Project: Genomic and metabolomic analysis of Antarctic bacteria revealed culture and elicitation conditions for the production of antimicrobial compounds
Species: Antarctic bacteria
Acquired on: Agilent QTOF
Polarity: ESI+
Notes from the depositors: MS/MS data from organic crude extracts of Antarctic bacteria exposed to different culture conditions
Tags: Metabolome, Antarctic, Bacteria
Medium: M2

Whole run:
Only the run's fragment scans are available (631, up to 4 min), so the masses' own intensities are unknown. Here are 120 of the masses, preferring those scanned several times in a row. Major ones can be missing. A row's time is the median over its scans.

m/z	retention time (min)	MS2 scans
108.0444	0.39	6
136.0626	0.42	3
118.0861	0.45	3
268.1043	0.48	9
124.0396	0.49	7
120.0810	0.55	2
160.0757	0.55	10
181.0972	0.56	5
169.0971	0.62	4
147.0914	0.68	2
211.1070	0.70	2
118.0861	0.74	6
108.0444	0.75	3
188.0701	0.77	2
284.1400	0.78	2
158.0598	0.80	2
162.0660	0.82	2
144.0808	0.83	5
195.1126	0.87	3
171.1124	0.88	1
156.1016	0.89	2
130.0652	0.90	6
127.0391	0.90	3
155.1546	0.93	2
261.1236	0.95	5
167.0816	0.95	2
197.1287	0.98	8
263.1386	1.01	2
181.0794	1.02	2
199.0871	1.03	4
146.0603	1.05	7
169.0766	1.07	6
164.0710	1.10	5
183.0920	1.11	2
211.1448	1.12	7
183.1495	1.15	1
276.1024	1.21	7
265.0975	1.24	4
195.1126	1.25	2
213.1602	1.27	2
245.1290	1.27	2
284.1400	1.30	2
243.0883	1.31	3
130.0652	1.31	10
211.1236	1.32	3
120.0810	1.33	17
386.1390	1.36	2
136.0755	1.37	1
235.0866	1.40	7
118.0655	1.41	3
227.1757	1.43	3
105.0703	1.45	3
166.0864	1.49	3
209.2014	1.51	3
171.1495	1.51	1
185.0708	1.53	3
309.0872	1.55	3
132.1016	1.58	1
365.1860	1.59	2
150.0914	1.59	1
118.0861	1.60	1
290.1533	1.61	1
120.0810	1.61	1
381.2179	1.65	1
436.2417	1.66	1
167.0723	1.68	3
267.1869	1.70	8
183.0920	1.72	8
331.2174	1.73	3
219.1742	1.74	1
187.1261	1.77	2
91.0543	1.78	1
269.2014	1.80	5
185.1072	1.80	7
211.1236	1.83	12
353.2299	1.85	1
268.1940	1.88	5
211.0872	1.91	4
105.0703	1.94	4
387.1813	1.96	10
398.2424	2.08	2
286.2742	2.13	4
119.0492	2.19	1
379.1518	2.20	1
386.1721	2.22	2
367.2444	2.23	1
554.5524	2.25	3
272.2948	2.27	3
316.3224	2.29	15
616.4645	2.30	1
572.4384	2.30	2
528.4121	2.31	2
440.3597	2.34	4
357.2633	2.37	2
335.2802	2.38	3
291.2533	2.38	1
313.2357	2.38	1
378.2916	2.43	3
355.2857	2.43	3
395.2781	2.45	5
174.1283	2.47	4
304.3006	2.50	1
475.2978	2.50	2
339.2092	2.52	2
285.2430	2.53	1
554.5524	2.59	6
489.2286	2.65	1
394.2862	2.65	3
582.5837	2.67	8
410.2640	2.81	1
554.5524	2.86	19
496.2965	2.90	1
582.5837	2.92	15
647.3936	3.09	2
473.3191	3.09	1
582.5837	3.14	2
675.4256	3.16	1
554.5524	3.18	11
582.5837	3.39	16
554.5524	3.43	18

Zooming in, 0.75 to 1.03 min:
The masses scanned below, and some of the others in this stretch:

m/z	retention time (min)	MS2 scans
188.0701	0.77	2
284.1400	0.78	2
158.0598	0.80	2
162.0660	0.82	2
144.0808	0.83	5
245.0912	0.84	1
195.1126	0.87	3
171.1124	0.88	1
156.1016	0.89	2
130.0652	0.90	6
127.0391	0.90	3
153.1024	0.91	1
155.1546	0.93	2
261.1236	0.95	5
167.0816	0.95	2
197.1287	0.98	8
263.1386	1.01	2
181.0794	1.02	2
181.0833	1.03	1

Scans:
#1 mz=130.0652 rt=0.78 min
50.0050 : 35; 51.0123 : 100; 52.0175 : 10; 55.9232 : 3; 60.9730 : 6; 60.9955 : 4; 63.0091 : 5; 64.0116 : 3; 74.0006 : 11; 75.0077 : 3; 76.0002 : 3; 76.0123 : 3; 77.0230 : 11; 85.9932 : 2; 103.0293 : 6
Best ion formula, uncertain: C9H8N+. Some main peaks are unassigned, so the spectrum may be mixed.

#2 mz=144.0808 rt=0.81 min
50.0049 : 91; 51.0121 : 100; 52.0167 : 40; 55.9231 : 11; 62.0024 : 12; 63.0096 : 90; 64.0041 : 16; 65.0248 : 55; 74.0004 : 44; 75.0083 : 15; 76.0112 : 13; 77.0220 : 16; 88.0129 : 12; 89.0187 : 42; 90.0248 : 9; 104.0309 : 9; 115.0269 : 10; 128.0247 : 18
The ion is C10H10N+. A better scan would help confirm this. Some main peaks are unassigned, so the spectrum may be mixed.

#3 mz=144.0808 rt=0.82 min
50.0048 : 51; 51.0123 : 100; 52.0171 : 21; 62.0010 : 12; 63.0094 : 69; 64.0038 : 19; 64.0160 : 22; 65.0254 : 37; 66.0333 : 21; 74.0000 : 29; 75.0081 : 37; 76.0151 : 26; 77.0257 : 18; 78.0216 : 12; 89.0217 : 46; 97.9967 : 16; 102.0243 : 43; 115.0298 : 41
Neutral losses: C6H6 to 66.0333. The ion is C10H10N+. A better scan would help confirm this. Some main peaks are unassigned, so the spectrum may be mixed.

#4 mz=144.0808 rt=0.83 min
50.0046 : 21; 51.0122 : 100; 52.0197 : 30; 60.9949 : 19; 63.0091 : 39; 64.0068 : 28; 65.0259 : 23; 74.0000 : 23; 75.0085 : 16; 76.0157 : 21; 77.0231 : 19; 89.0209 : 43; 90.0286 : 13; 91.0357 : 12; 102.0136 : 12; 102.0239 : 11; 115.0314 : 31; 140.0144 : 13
The ion is C10H10N+. A better scan would help confirm this. Some main peaks are unassigned, so the spectrum may be mixed.

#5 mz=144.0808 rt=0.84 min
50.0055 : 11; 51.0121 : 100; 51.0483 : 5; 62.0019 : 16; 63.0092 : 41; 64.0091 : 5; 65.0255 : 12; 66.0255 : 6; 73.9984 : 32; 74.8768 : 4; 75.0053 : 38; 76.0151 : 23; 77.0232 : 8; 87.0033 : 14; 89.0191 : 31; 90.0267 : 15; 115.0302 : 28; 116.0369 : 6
Best ion formula, uncertain: C10H10N+. A better scan would help confirm this. Some main peaks are unassigned, so the spectrum may be mixed.

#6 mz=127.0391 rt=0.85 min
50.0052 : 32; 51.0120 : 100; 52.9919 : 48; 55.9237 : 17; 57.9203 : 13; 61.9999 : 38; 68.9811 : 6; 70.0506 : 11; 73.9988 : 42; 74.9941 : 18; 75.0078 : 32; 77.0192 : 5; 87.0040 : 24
Best ion formula, uncertain: C6H7O3+. Some main peaks are unassigned, so the spectrum may be mixed.

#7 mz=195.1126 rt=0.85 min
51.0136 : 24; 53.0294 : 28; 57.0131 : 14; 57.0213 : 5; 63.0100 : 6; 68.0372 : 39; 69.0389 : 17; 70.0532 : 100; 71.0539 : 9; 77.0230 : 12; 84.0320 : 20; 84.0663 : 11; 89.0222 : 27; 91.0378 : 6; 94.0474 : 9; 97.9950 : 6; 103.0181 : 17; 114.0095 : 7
Best ion formula, uncertain: C10H15N2O2+. (p = 0.53)

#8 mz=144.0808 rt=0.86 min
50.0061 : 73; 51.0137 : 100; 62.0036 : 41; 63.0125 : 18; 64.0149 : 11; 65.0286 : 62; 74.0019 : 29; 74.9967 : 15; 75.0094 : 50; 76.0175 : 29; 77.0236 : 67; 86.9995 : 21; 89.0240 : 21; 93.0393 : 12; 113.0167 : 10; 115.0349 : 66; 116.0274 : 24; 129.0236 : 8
Neutral losses: C5H8 to 76.0175. The ion is C10H10N+. A better scan would help confirm this. Some main peaks are unassigned, so the spectrum may be mixed.

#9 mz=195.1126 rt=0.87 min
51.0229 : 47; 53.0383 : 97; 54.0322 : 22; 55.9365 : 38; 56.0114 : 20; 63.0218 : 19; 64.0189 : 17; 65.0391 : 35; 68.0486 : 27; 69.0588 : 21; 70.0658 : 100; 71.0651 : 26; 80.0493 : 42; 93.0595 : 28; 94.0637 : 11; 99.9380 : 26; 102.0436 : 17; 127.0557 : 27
Best ion formula, uncertain: C10H15N2O2+. (p = 0.79)

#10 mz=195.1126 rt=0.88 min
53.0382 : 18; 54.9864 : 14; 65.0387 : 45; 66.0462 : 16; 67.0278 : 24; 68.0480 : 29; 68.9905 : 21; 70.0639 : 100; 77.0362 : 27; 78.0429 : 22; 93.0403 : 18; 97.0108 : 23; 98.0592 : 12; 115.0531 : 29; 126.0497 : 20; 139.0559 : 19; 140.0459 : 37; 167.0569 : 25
Best ion formula, uncertain: C10H15N2O2+. (p = 0.55)

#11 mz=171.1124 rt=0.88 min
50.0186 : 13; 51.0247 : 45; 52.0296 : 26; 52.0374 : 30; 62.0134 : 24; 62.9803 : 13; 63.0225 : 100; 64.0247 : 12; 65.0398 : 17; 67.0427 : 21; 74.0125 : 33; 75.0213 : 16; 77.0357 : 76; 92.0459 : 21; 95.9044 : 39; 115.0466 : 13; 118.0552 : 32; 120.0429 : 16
C8H15N2O2+; most likely C8H14N2O2 as [M+H]+. No structure assigned. A better scan would help confirm this. (p = 0.83)

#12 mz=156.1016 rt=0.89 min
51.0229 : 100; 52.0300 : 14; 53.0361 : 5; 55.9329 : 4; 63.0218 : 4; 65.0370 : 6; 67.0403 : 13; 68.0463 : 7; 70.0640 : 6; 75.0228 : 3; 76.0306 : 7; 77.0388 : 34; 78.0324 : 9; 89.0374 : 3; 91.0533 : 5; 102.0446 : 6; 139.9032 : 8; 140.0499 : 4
C8H14NO2+; most likely C8H13NO2 as [M+H]+. No structure assigned. (p = 0.83)

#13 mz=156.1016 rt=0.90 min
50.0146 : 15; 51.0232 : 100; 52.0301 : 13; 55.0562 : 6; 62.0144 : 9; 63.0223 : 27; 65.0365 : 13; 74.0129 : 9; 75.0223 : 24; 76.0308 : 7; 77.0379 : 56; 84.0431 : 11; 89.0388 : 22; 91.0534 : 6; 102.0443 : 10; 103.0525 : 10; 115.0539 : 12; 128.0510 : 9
C8H14NO2+; most likely C8H13NO2 as [M+H]+. No structure assigned. (p = 0.85)

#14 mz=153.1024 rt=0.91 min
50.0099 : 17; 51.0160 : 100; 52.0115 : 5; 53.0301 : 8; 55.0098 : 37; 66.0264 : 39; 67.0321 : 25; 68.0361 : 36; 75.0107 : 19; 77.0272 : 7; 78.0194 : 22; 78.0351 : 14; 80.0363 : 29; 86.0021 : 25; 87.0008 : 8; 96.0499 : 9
Best ion formula, uncertain: C8H13N2O+. This ion alone may not settle the call. Some main peaks are unassigned, so the spectrum may be mixed.

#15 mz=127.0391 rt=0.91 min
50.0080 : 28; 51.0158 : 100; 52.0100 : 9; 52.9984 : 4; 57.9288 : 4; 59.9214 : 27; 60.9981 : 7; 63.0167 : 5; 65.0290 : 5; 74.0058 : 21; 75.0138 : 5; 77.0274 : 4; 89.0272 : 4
Best ion formula, uncertain: C6H7O3+. Some main peaks are unassigned, so the spectrum may be mixed.

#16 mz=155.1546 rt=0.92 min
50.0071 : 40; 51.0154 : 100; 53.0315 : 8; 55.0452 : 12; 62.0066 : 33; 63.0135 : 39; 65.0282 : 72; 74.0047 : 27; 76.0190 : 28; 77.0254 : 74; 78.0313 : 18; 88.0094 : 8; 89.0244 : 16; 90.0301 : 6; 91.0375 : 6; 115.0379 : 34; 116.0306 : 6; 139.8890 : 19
Best ion formula, uncertain: C9H19N2+. A better scan would help confirm this. Some main peaks are unassigned, so the spectrum may be mixed.

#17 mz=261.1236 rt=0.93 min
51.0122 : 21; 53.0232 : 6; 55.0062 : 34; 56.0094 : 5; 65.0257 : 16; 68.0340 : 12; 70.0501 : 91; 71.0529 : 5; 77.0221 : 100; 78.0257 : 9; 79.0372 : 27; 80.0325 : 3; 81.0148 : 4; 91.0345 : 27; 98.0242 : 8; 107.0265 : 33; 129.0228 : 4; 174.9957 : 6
The ion is C14H17N2O3+. A better scan would help confirm this.

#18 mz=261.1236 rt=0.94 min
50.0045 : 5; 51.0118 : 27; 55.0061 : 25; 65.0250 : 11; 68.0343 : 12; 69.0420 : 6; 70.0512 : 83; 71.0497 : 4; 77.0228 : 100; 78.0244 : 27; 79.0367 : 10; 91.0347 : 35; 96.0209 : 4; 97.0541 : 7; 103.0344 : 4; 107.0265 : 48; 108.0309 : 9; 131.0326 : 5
Likely cyclo(tyrosyl-prolyl), O=C1NC(Cc2ccc(O)cc2)C(=O)N2CCCC12 or a close isomer (C14H16N2O3, [M+H]+). (p = 0.85) Likely class: Carboxylic acids and derivatives. A better scan would help confirm this.

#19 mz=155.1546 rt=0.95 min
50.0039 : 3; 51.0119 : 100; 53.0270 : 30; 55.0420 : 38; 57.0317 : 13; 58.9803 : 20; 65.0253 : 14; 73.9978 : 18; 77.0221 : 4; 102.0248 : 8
Best ion formula, uncertain: C9H19N2+. A better scan would help confirm this. Some main peaks are unassigned, so the spectrum may be mixed.

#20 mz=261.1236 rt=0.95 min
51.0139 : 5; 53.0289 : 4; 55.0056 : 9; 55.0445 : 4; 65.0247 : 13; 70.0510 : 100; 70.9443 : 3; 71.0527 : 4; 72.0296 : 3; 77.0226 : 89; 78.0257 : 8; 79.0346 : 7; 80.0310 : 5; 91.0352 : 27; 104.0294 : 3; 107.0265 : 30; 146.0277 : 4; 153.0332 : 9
[M+H]+ of C14H16N2O3; a weak lead is cyclo(tyrosyl-prolyl), O=C1NC(Cc2ccc(O)cc2)C(=O)N2CCCC12 or something close to it. (p = 0.66) Likely class: Carboxylic acids and derivatives. A better scan would help confirm this.

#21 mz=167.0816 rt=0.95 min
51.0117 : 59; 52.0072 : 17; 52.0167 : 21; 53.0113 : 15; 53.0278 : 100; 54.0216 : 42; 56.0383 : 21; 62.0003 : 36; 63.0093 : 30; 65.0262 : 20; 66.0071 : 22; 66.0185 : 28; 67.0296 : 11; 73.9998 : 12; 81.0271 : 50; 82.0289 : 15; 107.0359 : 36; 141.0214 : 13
Low-mass fragments fit 67.0296 C3H3N2+.

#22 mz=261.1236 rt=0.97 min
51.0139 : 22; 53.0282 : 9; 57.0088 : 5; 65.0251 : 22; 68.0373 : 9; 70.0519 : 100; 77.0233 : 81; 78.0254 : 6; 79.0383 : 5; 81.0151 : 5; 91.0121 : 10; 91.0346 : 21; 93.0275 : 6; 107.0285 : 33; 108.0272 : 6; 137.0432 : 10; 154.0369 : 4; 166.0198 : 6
[M+H]+ of C14H16N2O3; a weak lead is cyclo(tyrosyl-prolyl), O=C1NC(Cc2ccc(O)cc2)C(=O)N2CCCC12 or something close to it. (p = 0.66) Likely class: Carboxylic acids and derivatives. A better scan would help confirm this.

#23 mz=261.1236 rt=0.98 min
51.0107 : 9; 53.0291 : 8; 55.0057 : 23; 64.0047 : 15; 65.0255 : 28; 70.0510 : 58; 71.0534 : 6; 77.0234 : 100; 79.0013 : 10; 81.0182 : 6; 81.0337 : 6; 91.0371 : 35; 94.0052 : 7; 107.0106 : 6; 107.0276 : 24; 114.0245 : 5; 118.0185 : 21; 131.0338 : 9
C14H17N2O3+; most likely C14H16N2O3 as [M+H]+. No structure assigned. A better scan would help confirm this. (p = 0.78)

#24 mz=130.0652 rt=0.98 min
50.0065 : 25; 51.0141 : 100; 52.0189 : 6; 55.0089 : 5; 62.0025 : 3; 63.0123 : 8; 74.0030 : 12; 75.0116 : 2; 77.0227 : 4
Neutral losses: C4H8 to 74.0030. Best ion formula, uncertain: C9H8N+. Some main peaks are unassigned, so the spectrum may be mixed.

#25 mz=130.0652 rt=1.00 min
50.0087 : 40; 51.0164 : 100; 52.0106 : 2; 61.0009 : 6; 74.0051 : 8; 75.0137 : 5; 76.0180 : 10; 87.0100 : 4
Best ion formula, uncertain: C9H8N+. Some main peaks are unassigned, so the spectrum may be mixed.

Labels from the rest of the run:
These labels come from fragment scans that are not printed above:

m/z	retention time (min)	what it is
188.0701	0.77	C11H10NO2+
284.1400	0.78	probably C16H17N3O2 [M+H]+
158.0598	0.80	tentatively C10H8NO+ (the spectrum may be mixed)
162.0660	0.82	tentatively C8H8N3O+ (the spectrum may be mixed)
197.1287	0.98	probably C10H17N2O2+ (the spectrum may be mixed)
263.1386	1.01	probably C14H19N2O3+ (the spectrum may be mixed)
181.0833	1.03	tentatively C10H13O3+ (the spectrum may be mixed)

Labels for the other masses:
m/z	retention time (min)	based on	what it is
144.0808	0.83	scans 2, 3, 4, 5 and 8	probably C10H10N+ (the spectrum may be mixed)
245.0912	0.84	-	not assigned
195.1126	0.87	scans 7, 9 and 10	tentatively C10H15N2O2+
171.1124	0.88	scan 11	probably C8H14N2O2 [M+H]+
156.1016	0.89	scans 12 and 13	probably C8H13NO2 [M+H]+
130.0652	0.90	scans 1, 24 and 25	tentatively C9H8N+ (the spectrum may be mixed)
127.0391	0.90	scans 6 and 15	tentatively C6H7O3+ (the spectrum may be mixed)
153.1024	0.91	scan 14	tentatively C8H13N2O+ (the spectrum may be mixed)
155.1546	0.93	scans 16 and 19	tentatively C9H19N2+ (the spectrum may be mixed)
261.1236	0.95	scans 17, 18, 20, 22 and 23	likely cyclo(tyrosyl-prolyl) or an isomer, C14H16N2O3 [M+H]+
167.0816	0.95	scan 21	not assigned
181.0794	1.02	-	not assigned